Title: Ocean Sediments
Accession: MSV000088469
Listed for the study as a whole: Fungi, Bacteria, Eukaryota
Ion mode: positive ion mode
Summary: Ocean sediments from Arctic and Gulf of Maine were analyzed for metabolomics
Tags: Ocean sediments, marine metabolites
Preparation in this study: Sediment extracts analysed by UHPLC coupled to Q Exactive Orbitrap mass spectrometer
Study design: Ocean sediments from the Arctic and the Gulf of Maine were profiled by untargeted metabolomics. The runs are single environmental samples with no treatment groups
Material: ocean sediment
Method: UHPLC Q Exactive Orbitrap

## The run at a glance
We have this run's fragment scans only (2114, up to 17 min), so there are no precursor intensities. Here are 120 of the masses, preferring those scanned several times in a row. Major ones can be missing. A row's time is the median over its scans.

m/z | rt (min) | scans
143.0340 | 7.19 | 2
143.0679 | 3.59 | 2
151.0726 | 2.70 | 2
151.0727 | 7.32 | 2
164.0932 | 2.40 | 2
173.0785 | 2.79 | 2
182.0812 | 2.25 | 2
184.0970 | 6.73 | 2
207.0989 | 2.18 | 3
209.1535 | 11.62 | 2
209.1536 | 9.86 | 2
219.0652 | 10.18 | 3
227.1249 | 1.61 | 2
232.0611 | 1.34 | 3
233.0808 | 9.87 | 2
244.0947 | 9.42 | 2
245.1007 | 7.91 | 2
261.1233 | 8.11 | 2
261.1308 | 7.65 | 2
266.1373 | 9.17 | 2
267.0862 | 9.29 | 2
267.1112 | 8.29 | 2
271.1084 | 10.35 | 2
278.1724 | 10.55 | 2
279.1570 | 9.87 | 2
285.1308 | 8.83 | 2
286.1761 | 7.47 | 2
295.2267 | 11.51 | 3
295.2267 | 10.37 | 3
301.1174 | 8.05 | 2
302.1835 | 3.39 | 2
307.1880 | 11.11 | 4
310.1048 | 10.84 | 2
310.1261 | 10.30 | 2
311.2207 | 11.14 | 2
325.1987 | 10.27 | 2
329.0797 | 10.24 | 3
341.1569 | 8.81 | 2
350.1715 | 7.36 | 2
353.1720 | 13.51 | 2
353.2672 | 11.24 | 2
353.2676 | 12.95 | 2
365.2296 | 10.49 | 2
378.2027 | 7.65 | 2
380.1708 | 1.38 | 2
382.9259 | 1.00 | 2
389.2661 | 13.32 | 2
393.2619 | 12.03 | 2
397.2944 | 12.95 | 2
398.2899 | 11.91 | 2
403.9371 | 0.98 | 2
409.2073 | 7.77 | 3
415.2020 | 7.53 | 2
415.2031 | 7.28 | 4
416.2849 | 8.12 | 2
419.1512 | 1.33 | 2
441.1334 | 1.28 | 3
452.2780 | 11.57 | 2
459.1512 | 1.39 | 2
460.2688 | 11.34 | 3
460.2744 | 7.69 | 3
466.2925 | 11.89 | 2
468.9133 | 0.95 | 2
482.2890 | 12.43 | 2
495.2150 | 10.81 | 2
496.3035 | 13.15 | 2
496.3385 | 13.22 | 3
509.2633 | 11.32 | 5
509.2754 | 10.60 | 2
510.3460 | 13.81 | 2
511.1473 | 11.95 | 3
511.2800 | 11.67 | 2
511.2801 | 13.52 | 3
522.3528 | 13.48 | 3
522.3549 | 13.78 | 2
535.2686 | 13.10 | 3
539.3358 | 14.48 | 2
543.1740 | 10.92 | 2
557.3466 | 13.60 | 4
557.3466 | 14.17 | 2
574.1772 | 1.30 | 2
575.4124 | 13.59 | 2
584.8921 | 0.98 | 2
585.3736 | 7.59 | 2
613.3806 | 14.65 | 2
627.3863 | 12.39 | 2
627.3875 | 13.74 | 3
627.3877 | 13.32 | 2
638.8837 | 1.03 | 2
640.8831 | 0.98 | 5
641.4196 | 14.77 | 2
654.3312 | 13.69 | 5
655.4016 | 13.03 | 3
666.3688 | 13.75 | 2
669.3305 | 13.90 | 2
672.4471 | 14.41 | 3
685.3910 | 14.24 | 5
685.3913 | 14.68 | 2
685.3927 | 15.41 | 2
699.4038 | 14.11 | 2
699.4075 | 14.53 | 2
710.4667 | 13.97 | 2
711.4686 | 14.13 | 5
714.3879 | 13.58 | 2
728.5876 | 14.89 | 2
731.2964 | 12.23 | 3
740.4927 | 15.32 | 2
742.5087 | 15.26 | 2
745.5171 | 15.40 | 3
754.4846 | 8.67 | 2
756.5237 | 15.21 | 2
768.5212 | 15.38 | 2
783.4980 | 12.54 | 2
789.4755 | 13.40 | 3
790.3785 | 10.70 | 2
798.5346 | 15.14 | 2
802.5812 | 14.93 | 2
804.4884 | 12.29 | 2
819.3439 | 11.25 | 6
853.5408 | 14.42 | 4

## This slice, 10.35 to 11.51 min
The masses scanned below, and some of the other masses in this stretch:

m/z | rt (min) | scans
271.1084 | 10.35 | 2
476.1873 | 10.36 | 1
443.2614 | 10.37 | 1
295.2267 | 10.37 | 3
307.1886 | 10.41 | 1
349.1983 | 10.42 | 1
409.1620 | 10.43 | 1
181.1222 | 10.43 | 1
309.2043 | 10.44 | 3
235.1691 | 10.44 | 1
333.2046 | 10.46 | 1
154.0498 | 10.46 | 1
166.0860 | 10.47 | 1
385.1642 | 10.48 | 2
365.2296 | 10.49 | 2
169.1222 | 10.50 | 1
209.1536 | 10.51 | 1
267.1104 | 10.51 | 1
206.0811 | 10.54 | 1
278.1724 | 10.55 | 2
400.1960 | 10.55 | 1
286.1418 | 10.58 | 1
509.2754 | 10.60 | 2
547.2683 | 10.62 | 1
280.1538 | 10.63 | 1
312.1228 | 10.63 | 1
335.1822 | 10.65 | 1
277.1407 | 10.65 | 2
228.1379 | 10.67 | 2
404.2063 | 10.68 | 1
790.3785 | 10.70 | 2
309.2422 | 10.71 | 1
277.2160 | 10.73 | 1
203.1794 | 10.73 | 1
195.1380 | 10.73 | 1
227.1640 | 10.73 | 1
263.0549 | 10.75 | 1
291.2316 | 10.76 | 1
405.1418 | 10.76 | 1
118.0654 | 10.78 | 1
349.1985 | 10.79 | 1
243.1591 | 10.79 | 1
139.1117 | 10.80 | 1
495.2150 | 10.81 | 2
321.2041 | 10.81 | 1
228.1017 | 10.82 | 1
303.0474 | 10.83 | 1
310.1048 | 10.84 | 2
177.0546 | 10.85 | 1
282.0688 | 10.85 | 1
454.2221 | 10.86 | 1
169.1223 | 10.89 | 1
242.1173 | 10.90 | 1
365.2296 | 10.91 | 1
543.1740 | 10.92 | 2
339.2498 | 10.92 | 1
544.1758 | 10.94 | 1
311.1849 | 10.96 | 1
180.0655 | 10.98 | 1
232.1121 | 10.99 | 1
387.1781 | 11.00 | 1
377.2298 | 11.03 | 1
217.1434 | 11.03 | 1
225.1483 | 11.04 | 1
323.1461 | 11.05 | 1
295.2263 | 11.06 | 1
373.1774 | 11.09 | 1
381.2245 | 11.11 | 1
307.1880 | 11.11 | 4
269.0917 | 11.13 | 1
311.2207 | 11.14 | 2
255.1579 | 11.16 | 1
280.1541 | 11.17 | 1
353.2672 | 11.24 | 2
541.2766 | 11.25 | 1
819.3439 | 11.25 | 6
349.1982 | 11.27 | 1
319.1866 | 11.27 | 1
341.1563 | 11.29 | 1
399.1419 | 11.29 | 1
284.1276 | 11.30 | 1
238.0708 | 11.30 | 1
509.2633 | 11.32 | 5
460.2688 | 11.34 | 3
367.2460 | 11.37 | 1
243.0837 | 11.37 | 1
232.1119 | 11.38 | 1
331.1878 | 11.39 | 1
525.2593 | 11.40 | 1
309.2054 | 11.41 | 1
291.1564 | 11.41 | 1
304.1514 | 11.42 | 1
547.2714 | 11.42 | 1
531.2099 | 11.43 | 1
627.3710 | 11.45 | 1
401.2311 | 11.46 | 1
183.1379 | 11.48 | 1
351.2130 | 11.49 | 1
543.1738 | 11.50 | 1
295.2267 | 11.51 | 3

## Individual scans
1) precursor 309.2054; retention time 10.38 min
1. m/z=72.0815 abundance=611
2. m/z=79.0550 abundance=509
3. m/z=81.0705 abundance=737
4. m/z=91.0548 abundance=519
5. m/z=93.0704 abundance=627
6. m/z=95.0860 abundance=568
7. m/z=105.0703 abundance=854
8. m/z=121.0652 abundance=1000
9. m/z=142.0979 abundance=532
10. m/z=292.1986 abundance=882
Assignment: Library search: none. Formula: undetermined. Fragments with one fitting formula: 142.0979 C6H12N3O+, 121.0652 C8H9O+, 105.0703 C8H9+, 95.0860 C7H11+, 93.0704 C7H9+, 91.0548 C7H7+, 81.0705 C6H9+, 72.0815 C4H10N+.

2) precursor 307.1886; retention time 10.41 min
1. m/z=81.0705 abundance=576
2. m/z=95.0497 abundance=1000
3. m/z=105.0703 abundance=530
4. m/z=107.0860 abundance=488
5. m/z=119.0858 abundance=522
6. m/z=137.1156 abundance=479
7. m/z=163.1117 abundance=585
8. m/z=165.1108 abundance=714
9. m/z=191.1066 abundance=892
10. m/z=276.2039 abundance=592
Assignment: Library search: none. Formula: undetermined. Fragments with one fitting formula: 163.1117 C11H15O+, 107.0860 C8H11+, 105.0703 C8H9+, 95.0497 C6H7O+, 81.0705 C6H9+.

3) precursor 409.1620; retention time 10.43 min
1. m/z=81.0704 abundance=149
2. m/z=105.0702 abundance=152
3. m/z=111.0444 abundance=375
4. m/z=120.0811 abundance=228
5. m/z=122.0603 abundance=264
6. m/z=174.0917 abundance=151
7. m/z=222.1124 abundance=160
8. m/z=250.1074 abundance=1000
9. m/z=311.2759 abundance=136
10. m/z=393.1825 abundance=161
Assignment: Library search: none. Formula: undetermined. Fragments with one fitting formula: 122.0603 C7H8NO+, 120.0811 C8H10N+, 111.0444 C6H7O2+, 105.0702 C8H9+, 81.0704 C6H9+.

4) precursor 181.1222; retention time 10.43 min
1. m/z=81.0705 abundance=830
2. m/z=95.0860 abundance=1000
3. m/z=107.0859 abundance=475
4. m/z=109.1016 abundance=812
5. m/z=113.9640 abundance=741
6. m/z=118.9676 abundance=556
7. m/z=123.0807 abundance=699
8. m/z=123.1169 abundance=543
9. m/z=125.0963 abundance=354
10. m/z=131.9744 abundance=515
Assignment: Composition C11H17O2+; not identified further.
Fragment ions: 81.0705: C6H9+ (C5H8O2 lost) | 95.0860: C7H11+ (C4H6O2 lost) | 107.0859: C8H11+ (C3H6O2 lost) | 109.1016: C8H13+ (C3H4O2 lost) | 123.0807: C8H11O+ (C3H6O lost) | 123.1169: C9H15+ (C2H2O2 lost) | 125.0963: C8H13O+ (C3H4O lost)

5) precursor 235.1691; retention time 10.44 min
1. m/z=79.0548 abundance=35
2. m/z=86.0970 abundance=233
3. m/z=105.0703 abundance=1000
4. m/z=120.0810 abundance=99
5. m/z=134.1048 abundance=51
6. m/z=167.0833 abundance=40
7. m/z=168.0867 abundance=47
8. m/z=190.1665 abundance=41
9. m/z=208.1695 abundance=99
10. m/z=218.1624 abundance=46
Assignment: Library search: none. Formula: undetermined. Fragments with one fitting formula: 105.0703 C8H9+, 86.0970 C5H12N+.

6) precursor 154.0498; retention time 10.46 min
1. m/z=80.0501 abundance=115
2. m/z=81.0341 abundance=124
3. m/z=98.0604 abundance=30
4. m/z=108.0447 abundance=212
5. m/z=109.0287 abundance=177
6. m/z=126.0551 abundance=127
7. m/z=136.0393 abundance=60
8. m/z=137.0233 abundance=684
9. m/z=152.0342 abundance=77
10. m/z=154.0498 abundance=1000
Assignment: Composition C7H8NO3+; not identified further.
Fragment ions: 80.0501: C5H6N+ (C2H2O3 lost) | 81.0341: C5H5O+ (C2H3NO2 lost) | 98.0604: C5H8NO+ (C2O2 lost) | 108.0447: C6H6NO+ (CH2O2 lost) | 109.0287: C6H5O2+ (CH3NO lost) | 126.0551: C6H8NO2+ (CO lost) | 136.0393: C7H6NO2+ (H2O lost) | 137.0233: C7H5O3+ (NH3 lost) | 154.0498: C7H8NO3+ (precursor)

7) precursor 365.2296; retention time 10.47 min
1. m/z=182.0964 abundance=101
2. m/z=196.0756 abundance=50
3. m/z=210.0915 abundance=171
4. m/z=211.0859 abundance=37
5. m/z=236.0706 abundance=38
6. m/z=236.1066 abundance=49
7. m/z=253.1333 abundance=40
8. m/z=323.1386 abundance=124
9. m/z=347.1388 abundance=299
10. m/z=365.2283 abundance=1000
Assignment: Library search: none. Formula: undetermined.

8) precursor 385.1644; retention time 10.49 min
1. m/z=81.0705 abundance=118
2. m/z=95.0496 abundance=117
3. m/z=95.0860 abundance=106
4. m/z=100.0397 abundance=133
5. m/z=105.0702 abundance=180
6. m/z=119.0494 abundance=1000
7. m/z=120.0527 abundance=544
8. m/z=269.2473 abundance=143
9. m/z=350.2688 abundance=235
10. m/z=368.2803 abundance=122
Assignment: Likely formula C22H24O6 ([M+H]+, ion C22H25O6+).
Fragment ions: 81.0705: C6H9+ | 95.0496: C6H7O+ | 95.0860: C7H11+ | 105.0702: C8H9+ | 119.0494: C8H7O+

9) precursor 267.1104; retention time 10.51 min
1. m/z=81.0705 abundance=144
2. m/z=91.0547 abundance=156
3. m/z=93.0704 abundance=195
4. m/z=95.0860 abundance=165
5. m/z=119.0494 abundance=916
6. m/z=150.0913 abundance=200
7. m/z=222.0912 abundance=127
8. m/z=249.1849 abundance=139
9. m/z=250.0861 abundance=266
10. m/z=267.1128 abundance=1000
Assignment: Likely formula C16H14N2O2 ([M+H]+, ion C16H15N2O2+).
Fragment ions: 81.0705: C6H9+ (C10H6N2O2 lost) | 91.0547: C7H7+ (C9H8N2O2 lost) | 93.0704: C7H9+ (C9H6N2O2 lost) | 119.0494: C8H7O+ (C8H8N2O lost) | 222.0912: C15H12NO+ (CH3NO lost) | 250.0861: C16H12NO2+ (NH3 lost) | 267.1128: C16H15N2O2+ (precursor)

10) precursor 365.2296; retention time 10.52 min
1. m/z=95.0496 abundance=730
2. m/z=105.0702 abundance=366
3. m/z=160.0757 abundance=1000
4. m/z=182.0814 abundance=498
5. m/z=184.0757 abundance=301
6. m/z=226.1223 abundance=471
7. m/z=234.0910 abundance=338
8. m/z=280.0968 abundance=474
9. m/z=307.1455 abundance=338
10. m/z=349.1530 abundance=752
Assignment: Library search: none. Formula: undetermined. Fragments with one fitting formula: 160.0757 C10H10NO+, 105.0702 C8H9+, 95.0496 C6H7O+.

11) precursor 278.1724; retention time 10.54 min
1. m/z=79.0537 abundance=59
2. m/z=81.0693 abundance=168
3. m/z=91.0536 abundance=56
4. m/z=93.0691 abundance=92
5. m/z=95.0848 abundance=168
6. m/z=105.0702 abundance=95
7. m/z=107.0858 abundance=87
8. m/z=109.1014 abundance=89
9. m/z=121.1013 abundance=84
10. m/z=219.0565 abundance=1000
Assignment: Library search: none. Formula: undetermined. Fragments with one fitting formula: 121.1013 C9H13+, 109.1014 C8H13+, 107.0858 C8H11+.

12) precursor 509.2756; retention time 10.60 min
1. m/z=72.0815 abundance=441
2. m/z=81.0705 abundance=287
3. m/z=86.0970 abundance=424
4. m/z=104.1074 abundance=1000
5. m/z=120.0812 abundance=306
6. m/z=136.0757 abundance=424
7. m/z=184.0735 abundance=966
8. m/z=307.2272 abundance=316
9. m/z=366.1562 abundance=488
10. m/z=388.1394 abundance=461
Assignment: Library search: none. Formula: undetermined. Fragments with one fitting formula: 136.0757 C8H10NO+, 120.0812 C8H10N+, 104.1074 C5H14NO+, 86.0970 C5H12N+, 81.0705 C6H9+, 72.0815 C4H10N+.

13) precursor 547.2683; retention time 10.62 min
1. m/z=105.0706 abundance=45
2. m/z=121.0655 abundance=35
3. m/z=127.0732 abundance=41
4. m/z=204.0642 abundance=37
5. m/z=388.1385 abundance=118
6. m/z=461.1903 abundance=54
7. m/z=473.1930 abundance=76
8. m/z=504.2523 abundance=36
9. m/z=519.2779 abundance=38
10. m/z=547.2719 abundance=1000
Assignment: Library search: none. Formula: undetermined. Fragments with one fitting formula: 121.0655 C8H9O+, 105.0706 C8H9+.

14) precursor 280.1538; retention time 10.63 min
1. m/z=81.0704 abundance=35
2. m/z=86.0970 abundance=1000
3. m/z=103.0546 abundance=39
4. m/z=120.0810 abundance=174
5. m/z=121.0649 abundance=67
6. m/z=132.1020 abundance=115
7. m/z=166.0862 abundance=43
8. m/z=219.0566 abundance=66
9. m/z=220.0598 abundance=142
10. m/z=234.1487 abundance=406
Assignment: Composition C15H22NO4+; not identified further. Likely class: Carboxylic acids and derivatives.
Fragment ions: 86.0970: C5H12N+ (C10H10O4 lost) | 120.0810: C8H10N+ (C7H12O4 lost) | 121.0649: C8H9O+ (C7H13NO3 lost) | 132.1020: C6H14NO2+ (C9H8O2 lost) | 166.0862: C9H12NO2+ (C6H10O2 lost) | 234.1487: C14H20NO2+ (CH2O2 lost)

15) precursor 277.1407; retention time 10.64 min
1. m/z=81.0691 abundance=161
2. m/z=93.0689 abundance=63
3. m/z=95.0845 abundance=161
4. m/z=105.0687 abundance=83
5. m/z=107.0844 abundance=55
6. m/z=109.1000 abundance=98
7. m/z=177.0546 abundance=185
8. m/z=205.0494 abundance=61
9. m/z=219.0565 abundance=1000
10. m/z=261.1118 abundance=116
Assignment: Tentative composition C14H22NaO4+. This ion alone may not settle the call. Some main peaks are unassigned, so the spectrum may be mixed.

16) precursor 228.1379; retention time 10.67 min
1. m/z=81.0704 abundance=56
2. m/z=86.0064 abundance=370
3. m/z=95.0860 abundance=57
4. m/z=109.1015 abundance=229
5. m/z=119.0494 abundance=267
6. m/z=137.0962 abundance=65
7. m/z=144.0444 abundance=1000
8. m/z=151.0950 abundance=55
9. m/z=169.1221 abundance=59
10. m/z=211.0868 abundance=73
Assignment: Tentative composition C15H18NO+. The call may need more than this one scan.
Fragment ions: 81.0704: C6H9+ (C9H9NO lost) | 95.0860: C7H11+ (C8H7NO lost) | 109.1015: C8H13+ (C7H5NO lost) | 119.0494: C8H7O+ (C7H11N lost) | 137.0962: C9H13O+ (C6H5N lost) | 144.0444: C9H6NO+ (C6H12 lost)

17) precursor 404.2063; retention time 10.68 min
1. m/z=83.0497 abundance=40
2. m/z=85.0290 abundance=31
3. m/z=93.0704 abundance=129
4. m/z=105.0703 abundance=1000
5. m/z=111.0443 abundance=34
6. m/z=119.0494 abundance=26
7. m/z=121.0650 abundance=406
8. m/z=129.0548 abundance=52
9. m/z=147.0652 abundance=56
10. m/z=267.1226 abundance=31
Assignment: Likely formula C22H26O6 ([M+NH4]+, ion C22H30NO6+).
Candidates for C22H26O6 [M+NH4]+, with the chance of each: Cc1ccc(C2OC3COC(c4ccc(C)cc4)OC3C(C(O)CO)O2)cc1 0.47 | Cc1ccc(C2OCC(C(O)C(O)C3COC(c4ccc(C)cc4)O3)O2)cc1 0.09 | Cc1ccccc1C1OC2COC(c3ccccc3C)OC2C(C(O)CO)O1 0.04 | Cc1ccc(C2OCC(C3OC(c4ccc(C)cc4)OC3C(O)CO)O2)cc1 0.03 | not listed 0.37
Fragment ions: 93.0704: C7H9+ | 105.0703: C8H9+ | 121.0650: C8H9O+ | 129.0548: C6H9O3+ | 147.0652: C6H11O4+

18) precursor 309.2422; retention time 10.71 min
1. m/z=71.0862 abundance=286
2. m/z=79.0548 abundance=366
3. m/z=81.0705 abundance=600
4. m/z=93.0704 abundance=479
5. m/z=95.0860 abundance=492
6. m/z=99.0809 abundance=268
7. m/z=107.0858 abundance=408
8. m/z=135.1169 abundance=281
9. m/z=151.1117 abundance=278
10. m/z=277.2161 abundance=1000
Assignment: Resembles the [M+H]+ spectrum of FA 18:3;O (m/z 295.2268); the precursor differs by +CH2. So [M+H]+ of C19H32O3. Reads as one more CH2 (methylated form or homolog). The scaffold is a hypothesis.
Fragment ions: 71.0862: C5H11+ | 79.0548: C6H7+ | 81.0705: C6H9+ | 93.0704: C7H9+ | 95.0860: C7H11+ | 99.0809: C6H11O+ | 107.0858: C8H11+ | 135.1169: C10H15+ (C9H18O3 lost) | 151.1117: C10H15O+ (C9H18O2 lost) | 277.2161: C18H29O2+ (CH4O lost)

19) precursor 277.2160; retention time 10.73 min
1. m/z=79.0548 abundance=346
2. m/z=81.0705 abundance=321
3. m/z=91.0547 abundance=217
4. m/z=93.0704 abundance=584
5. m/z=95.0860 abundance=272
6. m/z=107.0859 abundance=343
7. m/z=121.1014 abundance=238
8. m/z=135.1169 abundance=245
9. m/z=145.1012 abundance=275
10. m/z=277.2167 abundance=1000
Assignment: Composition C18H29O2+; not identified further.
Fragment ions: 79.0548: C6H7+ (C12H22O2 lost) | 81.0705: C6H9+ (C12H20O2 lost) | 91.0547: C7H7+ (C11H22O2 lost) | 93.0704: C7H9+ (C11H20O2 lost) | 95.0860: C7H11+ (C11H18O2 lost) | 107.0859: C8H11+ (C10H18O2 lost) | 121.1014: C9H13+ (C9H16O2 lost) | 135.1169: C10H15+ (C8H14O2 lost) | 145.1012: C11H13+ (C7H16O2 lost) | 277.2167: C18H29O2+ (precursor)

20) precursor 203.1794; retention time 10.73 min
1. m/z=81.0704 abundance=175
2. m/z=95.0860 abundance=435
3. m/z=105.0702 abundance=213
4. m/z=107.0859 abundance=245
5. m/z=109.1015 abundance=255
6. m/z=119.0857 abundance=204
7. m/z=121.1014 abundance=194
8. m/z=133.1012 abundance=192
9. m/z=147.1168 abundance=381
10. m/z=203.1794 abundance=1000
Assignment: Composition C15H23+; not identified further.
Fragment ions: 81.0704: C6H9+ (C9H14 lost) | 95.0860: C7H11+ (C8H12 lost) | 105.0702: C8H9+ (C7H14 lost) | 107.0859: C8H11+ (C7H12 lost) | 109.1015: C8H13+ (C7H10 lost) | 119.0857: C9H11+ (C6H12 lost) | 121.1014: C9H13+ (C6H10 lost) | 133.1012: C10H13+ (C5H10 lost) | 147.1168: C11H15+ (C4H8 lost) | 203.1794: C15H23+ (precursor)

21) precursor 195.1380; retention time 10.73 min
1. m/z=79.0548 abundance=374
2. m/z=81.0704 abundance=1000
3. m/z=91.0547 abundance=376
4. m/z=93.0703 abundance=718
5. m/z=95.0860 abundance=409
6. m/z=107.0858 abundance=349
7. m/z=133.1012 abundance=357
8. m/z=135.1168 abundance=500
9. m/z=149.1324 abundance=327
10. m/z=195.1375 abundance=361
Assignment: Composition C12H19O2+; not identified further.
Fragment ions: 79.0548: C6H7+ (C6H12O2 lost) | 81.0704: C6H9+ (C6H10O2 lost) | 91.0547: C7H7+ (C5H12O2 lost) | 93.0703: C7H9+ (C5H10O2 lost) | 95.0860: C7H11+ (C5H8O2 lost) | 107.0858: C8H11+ (C4H8O2 lost) | 133.1012: C10H13+ (C2H6O2 lost) | 135.1168: C10H15+ (C2H4O2 lost) | 149.1324: C11H17+ (CH2O2 lost) | 195.1375: C12H19O2+ (precursor)

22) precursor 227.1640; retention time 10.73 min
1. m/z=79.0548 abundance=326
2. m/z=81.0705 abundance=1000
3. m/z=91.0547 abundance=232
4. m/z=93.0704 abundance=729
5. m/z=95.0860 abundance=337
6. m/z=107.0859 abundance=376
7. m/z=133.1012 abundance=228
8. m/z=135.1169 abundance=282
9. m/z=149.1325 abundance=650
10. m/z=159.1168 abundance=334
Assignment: Composition C13H23O3+; not identified further.
Fragment ions: 79.0548: C6H7+ (C7H16O3 lost) | 81.0705: C6H9+ (C7H14O3 lost) | 91.0547: C7H7+ | 93.0704: C7H9+ (C6H14O3 lost) | 95.0860: C7H11+ (C6H12O3 lost) | 107.0859: C8H11+ (C5H12O3 lost) | 133.1012: C10H13+ | 135.1169: C10H15+ (C3H8O3 lost) | 149.1325: C11H17+ (C2H6O3 lost) | 159.1168: C12H15+

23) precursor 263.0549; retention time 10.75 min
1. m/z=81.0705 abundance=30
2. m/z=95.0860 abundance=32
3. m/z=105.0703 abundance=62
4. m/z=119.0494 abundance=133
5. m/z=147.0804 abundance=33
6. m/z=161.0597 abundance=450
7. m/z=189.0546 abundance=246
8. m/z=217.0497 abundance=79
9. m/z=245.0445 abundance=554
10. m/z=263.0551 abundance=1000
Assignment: Likely formula C13H10O6 ([M+H]+, ion C13H11O6+).
Fragment ions: 119.0494: C8H7O+ (C5H4O5 lost) | 147.0804: C10H11O+ (C3O5 lost) | 161.0597: C10H9O2+ (C3H2O4 lost) | 189.0546: C11H9O3+ (C2H2O3 lost) | 217.0497: C12H9O4+ (CH2O2 lost) | 245.0445: C13H9O5+ (H2O lost) | 263.0551: C13H11O6+ (precursor)

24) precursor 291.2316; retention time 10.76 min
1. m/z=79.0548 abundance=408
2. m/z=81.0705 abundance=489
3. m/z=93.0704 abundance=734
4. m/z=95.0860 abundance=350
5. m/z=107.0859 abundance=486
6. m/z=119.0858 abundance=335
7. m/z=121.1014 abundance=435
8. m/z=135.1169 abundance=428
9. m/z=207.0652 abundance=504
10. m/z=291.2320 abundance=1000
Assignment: Composition C19H31O2+; not identified further. Likely class: Fatty Acyls.
Fragment ions: 79.0548: C6H7+ | 81.0705: C6H9+ | 93.0704: C7H9+ (C12H22O2 lost) | 95.0860: C7H11+ (C12H20O2 lost) | 107.0859: C8H11+ (C11H20O2 lost) | 119.0858: C9H11+ (C10H20O2 lost) | 121.1014: C9H13+ (C10H18O2 lost) | 135.1169: C10H15+ (C9H16O2 lost) | 291.2320: C19H31O2+ (precursor)

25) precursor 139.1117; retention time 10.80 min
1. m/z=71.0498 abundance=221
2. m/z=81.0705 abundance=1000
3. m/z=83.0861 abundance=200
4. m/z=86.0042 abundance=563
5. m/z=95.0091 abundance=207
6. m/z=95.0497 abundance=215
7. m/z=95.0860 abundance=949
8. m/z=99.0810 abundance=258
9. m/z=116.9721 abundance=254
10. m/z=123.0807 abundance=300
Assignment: Composition C9H15O+; not identified further.
Fragment ions: 71.0498: C4H7O+ (C5H8 lost) | 81.0705: C6H9+ (C3H6O lost) | 83.0861: C6H11+ (C3H4O lost) | 95.0497: C6H7O+ (C3H8 lost) | 95.0860: C7H11+ (C2H4O lost) | 99.0810: C6H11O+ (C3H4 lost) | 123.0807: C8H11O+ (CH4 lost)

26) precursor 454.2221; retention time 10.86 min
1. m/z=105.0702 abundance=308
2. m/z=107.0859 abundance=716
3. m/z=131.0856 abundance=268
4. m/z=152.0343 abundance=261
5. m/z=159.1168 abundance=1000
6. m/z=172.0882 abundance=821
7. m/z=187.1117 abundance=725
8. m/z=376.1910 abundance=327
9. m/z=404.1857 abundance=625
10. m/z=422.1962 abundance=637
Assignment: Composition C26H32NO6+; not identified further.
Fragment ions: 105.0702: C8H9+ | 107.0859: C8H11+ | 131.0856: C10H11+ | 152.0343: C7H6NO3+ | 159.1168: C12H15+ | 172.0882: C12H12O+• | 187.1117: C13H15O+ | 376.1910: C24H26NO3+ (C2H6O3 lost) | 404.1857: C25H26NO4+ | 422.1962: C25H28NO5+ (CH4O lost)

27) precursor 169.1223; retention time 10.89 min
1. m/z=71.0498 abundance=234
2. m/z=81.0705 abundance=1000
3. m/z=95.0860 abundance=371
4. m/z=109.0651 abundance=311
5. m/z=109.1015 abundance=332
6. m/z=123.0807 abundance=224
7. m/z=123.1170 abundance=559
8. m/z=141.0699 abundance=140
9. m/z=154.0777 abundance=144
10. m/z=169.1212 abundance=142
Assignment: Composition C10H17O2+; not identified further.
Fragment ions: 71.0498: C4H7O+ (C6H10O lost) | 81.0705: C6H9+ (C4H8O2 lost) | 95.0860: C7H11+ (C3H6O2 lost) | 109.0651: C7H9O+ (C3H8O lost) | 109.1015: C8H13+ (C2H4O2 lost) | 123.0807: C8H11O+ (C2H6O lost) | 123.1170: C9H15+ (CH2O2 lost) | 169.1212: C10H17O2+ (precursor)

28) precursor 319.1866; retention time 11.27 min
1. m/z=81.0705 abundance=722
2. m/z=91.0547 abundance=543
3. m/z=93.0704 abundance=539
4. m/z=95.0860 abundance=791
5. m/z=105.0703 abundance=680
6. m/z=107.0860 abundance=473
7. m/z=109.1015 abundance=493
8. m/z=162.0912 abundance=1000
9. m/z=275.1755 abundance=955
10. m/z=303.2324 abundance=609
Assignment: Likely formula C14H23NO6 ([M+NH4]+, ion C14H27N2O6+). This ion alone may not settle the call.
Fragment ions: 81.0705: C6H9+ | 91.0547: C7H7+ | 93.0704: C7H9+ | 95.0860: C7H11+ | 105.0703: C8H9+ | 107.0860: C8H11+ | 109.1015: C8H13+ | 162.0912: C10H12NO+

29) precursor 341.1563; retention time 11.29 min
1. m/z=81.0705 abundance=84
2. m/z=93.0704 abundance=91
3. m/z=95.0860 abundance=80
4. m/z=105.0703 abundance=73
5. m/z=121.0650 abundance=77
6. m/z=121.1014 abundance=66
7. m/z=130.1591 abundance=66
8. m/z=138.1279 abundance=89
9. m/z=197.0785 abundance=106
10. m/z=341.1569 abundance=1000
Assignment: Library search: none. Formula: undetermined. Fragments with one fitting formula: 138.1279 C9H16N+, 130.1591 C8H20N+, 121.1014 C9H13+, 121.0650 C8H9O+, 105.0703 C8H9+, 95.0860 C7H11+, 93.0704 C7H9+, 81.0705 C6H9+.

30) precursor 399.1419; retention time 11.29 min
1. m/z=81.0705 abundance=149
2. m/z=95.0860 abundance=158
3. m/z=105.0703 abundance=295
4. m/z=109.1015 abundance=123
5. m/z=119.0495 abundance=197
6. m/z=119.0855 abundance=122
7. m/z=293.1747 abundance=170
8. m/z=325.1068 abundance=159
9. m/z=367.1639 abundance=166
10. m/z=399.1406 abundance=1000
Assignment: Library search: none. Formula: undetermined. Fragments with one fitting formula: 119.0855 C9H11+, 109.1015 C8H13+, 105.0703 C8H9+, 95.0860 C7H11+, 81.0705 C6H9+.

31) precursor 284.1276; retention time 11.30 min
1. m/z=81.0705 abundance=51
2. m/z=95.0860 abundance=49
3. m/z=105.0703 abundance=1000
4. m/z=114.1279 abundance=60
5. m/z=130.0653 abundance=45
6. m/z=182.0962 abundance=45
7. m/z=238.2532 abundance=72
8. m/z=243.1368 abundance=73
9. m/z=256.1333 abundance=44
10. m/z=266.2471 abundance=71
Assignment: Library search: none. Formula candidates: C17H18NO3+, score 0.54. Under C17H18NO3+: fragment formulas: 256.1333 C16H18NO2+, 182.0962 C13H12N+, 130.0653 C9H8N+, 105.0703 C8H9+, 95.0860 C7H11+, 81.0705 C6H9+.

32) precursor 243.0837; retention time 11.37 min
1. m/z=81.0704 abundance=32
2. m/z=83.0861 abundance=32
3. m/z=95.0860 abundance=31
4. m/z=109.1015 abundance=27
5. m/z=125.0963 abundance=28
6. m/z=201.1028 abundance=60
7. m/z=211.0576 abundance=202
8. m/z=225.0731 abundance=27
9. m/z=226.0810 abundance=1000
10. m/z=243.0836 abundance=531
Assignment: Likely formula C15H14OS ([M+H]+, ion C15H15OS+).
Candidates for C15H14OS [M+H]+, with the chance of each: 9,9-dimethylthioxanthene 10-oxide, CC1(C)c2ccccc2S(=O)c2ccccc21 0.10 | 2,7-dimethyl-9H-thioxanthene 10-oxide, Cc1ccc2c(c1)Cc1cc(C)ccc1S2=O 0.07 | 2-ethyl-8-methyldibenzothiophene 5-oxide, CCc1ccc2c(c1)-c1cc(C)ccc1S2=O 0.04 | 1,2-dimethyl-9H-thioxanthene 10-oxide, Cc1ccc2c(c1C)Cc1ccccc1S2=O 0.04 | not listed 0.75
Fragment ions: 211.0576: C14H11S+ (CH4O lost) | 226.0810: C15H14S+• | 243.0836: C15H15OS+ (precursor)

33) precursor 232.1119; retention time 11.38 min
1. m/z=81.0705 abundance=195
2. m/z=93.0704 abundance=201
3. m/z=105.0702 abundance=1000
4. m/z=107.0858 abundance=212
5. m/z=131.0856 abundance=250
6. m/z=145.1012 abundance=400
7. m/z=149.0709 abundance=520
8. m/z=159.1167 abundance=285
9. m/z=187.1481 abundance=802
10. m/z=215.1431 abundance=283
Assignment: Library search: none. Formula: undetermined. Fragments with one fitting formula: 107.0858 C8H11+, 105.0702 C8H9+, 93.0704 C7H9+, 81.0705 C6H9+.

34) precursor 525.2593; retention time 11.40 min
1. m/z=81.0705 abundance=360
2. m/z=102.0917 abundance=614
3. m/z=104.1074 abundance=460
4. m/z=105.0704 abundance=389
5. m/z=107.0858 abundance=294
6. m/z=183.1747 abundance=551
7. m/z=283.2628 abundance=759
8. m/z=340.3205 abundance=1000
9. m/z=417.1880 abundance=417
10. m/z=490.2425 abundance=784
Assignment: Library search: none. Formula: undetermined. Fragments with one fitting formula: 107.0858 C8H11+, 105.0704 C8H9+, 104.1074 C5H14NO+, 102.0917 C5H12NO+, 81.0705 C6H9+.

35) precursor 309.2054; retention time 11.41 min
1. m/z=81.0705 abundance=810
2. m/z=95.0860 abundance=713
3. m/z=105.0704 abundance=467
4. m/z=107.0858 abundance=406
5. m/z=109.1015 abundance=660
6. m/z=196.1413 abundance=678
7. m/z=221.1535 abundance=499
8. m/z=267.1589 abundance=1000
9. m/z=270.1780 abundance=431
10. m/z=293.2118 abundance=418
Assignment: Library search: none. Formula: undetermined. Losses from the precursor: C3H6 to 267.1589. Fragments with one fitting formula: 109.1015 C8H13+, 107.0858 C8H11+, 105.0704 C8H9+, 95.0860 C7H11+, 81.0705 C6H9+.

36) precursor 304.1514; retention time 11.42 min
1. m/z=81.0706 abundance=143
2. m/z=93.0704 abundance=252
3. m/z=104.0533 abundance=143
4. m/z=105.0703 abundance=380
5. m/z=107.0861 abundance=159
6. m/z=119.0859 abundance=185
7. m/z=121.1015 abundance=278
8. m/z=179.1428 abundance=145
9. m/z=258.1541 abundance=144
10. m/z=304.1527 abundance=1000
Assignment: Tentative composition C15H23NNaO4+. This ion alone may not settle the call.
Fragment ions: 81.0706: C6H9+ | 93.0704: C7H9+ | 105.0703: C8H9+ (C7H14NNaO4 lost) | 107.0861: C8H11+ (C7H12NNaO4 lost) | 119.0859: C9H11+ (C6H12NNaO4 lost) | 121.1015: C9H13+ (C6H10NNaO4 lost) | 179.1428: C12H19O+ (C3H4NNaO3 lost) | 304.1527: C15H23NNaO4+ (precursor)

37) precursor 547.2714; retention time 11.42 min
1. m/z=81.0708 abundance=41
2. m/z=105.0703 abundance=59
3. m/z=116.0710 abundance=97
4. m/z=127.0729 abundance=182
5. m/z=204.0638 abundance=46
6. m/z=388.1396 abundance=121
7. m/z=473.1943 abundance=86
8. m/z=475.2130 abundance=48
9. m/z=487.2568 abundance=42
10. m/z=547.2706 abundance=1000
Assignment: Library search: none. Formula: undetermined. Fragments with one fitting formula: 116.0710 C5H10NO2+, 105.0703 C8H9+.

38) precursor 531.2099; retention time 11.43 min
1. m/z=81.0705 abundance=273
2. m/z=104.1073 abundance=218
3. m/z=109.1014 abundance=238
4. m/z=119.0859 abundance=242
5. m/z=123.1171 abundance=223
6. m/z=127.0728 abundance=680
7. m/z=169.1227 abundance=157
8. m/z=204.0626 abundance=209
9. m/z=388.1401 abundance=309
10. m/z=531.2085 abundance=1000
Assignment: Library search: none. Formula: undetermined. Fragments with one fitting formula: 169.1227 C10H17O2+, 123.1171 C9H15+, 119.0859 C9H11+, 109.1014 C8H13+, 104.1073 C5H14NO+, 81.0705 C6H9+.

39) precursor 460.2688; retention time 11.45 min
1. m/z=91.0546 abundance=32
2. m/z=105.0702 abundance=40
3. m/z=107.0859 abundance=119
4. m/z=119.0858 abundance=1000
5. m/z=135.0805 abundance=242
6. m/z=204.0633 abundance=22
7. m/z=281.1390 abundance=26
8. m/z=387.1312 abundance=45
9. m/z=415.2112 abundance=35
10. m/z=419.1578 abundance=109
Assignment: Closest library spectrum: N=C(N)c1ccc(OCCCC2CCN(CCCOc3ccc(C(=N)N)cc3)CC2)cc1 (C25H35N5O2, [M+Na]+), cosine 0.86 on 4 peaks; too weak to name it. Formula candidates: C26H38NO6+, score 0.64. Under C26H38NO6+: fragment formulas: 135.0805 C9H11O+, 119.0858 C9H11+, 107.0859 C8H11+.

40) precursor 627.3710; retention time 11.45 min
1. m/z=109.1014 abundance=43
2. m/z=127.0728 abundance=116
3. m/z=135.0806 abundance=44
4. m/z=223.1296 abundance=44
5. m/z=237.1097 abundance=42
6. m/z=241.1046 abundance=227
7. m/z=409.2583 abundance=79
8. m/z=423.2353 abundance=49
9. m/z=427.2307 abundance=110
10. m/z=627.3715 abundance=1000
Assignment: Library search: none. Formula: undetermined. Fragments with one fitting formula: 135.0806 C9H11O+, 109.1014 C8H13+.

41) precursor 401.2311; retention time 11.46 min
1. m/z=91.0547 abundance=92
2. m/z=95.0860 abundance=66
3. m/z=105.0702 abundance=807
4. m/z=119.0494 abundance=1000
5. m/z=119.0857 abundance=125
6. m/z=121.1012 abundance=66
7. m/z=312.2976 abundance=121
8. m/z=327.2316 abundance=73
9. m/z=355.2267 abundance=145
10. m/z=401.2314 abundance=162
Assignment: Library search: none. Formula candidates: C24H33O5+, score 0.67. Under C24H33O5+: fragment formulas: 355.2267 C23H31O3+, 327.2316 C22H31O2+, 121.1012 C9H13+, 119.0857 C9H11+, 119.0494 C8H7O+, 105.0702 C8H9+, 95.0860 C7H11+, 91.0547 C7H7+. Losses from the precursor: CH2O2 to 355.2267.

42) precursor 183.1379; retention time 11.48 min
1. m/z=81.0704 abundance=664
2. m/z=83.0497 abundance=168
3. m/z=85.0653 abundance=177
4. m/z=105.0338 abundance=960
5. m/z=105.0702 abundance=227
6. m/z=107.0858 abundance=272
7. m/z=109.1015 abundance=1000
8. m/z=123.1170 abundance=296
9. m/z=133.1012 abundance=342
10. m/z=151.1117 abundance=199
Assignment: Likely formula C11H18O2 ([M+H]+, ion C11H19O2+).
Fragment ions: 81.0704: C6H9+ (C5H10O2 lost) | 83.0497: C5H7O+ (C6H12O lost) | 85.0653: C5H9O+ (C6H10O lost) | 105.0702: C8H9+ | 107.0858: C8H11+ (C3H8O2 lost) | 109.1015: C8H13+ (C3H6O2 lost) | 123.1170: C9H15+ (C2H4O2 lost) | 133.1012: C10H13+ | 151.1117: C10H15O+ (CH4O lost)

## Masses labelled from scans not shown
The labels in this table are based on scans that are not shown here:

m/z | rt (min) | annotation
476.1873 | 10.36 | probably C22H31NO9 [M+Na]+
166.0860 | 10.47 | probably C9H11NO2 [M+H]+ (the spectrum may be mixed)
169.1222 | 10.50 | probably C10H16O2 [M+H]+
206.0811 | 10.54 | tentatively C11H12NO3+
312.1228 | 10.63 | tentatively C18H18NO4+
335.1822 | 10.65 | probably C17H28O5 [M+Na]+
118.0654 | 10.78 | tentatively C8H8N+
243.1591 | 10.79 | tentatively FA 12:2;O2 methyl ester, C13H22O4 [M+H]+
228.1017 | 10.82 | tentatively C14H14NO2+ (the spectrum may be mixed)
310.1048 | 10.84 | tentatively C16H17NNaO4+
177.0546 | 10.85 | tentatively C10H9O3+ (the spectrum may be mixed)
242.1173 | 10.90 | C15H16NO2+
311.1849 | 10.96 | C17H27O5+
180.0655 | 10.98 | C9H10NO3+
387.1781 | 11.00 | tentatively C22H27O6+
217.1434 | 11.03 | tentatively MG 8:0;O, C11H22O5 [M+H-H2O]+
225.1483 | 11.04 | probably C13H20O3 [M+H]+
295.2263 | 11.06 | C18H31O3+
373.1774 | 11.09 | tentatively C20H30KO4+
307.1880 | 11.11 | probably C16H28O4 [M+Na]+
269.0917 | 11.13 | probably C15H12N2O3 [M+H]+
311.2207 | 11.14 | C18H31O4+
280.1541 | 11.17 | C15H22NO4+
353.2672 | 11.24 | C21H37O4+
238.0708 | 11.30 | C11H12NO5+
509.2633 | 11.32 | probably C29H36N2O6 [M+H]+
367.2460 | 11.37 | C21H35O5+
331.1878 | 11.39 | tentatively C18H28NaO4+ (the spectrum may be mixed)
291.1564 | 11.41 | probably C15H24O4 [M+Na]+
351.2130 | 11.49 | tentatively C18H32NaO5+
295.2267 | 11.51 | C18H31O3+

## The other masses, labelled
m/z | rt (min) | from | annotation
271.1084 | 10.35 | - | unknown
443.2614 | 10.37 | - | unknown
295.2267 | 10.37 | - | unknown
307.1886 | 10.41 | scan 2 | unknown
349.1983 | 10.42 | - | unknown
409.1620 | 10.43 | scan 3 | unknown
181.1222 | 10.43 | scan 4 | C11H17O2+
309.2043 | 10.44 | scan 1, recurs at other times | unknown (perhaps background, or a peak's tail)
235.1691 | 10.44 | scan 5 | unknown
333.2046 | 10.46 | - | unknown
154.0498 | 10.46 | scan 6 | C7H8NO3+
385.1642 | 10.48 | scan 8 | probably C22H24O6 [M+H]+
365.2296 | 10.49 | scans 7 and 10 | unknown
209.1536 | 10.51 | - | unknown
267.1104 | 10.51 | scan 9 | probably C16H14N2O2 [M+H]+
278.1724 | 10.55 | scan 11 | unknown
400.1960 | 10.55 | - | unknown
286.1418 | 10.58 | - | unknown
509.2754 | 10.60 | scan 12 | unknown
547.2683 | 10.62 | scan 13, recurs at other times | unknown (perhaps background, or a peak's tail)
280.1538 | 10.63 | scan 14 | C15H22NO4+
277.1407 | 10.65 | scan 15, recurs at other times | tentatively C14H22NaO4+ (the spectrum may be mixed) (perhaps background, or a peak's tail)
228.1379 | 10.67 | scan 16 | tentatively C15H18NO+
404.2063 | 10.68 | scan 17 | probably C22H26O6 [M+NH4]+
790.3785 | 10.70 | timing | probably [2M+NH4]+ of the molecule that gives 404.2063 (C22H26O6)
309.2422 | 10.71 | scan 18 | probably C19H32O3 [M+H]+
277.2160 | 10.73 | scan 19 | C18H29O2+
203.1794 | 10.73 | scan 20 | C15H23+
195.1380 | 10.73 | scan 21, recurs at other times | C12H19O2+ (perhaps background, or a peak's tail)
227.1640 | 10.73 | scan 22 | C13H23O3+
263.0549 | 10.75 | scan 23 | probably C13H10O6 [M+H]+
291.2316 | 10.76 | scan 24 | C19H31O2+
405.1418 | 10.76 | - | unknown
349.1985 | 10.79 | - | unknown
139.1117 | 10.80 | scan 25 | C9H15O+
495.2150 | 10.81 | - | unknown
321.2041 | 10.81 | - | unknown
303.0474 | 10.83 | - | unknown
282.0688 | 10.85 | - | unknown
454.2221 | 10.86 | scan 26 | C26H32NO6+
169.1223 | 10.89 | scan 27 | C10H17O2+
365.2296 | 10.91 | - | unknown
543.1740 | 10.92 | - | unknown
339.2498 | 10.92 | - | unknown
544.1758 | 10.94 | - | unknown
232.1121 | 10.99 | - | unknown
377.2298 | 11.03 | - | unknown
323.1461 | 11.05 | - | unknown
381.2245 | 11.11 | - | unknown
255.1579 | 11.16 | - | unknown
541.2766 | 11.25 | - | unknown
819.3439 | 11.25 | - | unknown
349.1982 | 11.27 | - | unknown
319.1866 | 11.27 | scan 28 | probably C14H23NO6 [M+NH4]+
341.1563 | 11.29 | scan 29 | unknown
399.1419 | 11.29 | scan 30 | unknown
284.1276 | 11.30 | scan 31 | unknown
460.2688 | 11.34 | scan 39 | unknown
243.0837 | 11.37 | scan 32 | probably C15H14OS [M+H]+
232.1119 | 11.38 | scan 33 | unknown
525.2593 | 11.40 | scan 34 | unknown
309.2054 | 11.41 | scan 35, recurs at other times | unknown (perhaps background, or a peak's tail)
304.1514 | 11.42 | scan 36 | tentatively C15H23NNaO4+
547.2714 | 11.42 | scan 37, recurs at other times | unknown (perhaps background, or a peak's tail)
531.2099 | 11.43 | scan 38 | unknown
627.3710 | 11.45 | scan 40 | unknown
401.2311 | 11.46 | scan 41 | unknown
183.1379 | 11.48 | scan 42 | probably C11H18O2 [M+H]+
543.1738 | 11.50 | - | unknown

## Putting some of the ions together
- At 10.68 min, 2 masses probably come from one molecule, C22H26O6: 404.2063 [M+NH4]+ and 790.3785 [2M+NH4]+.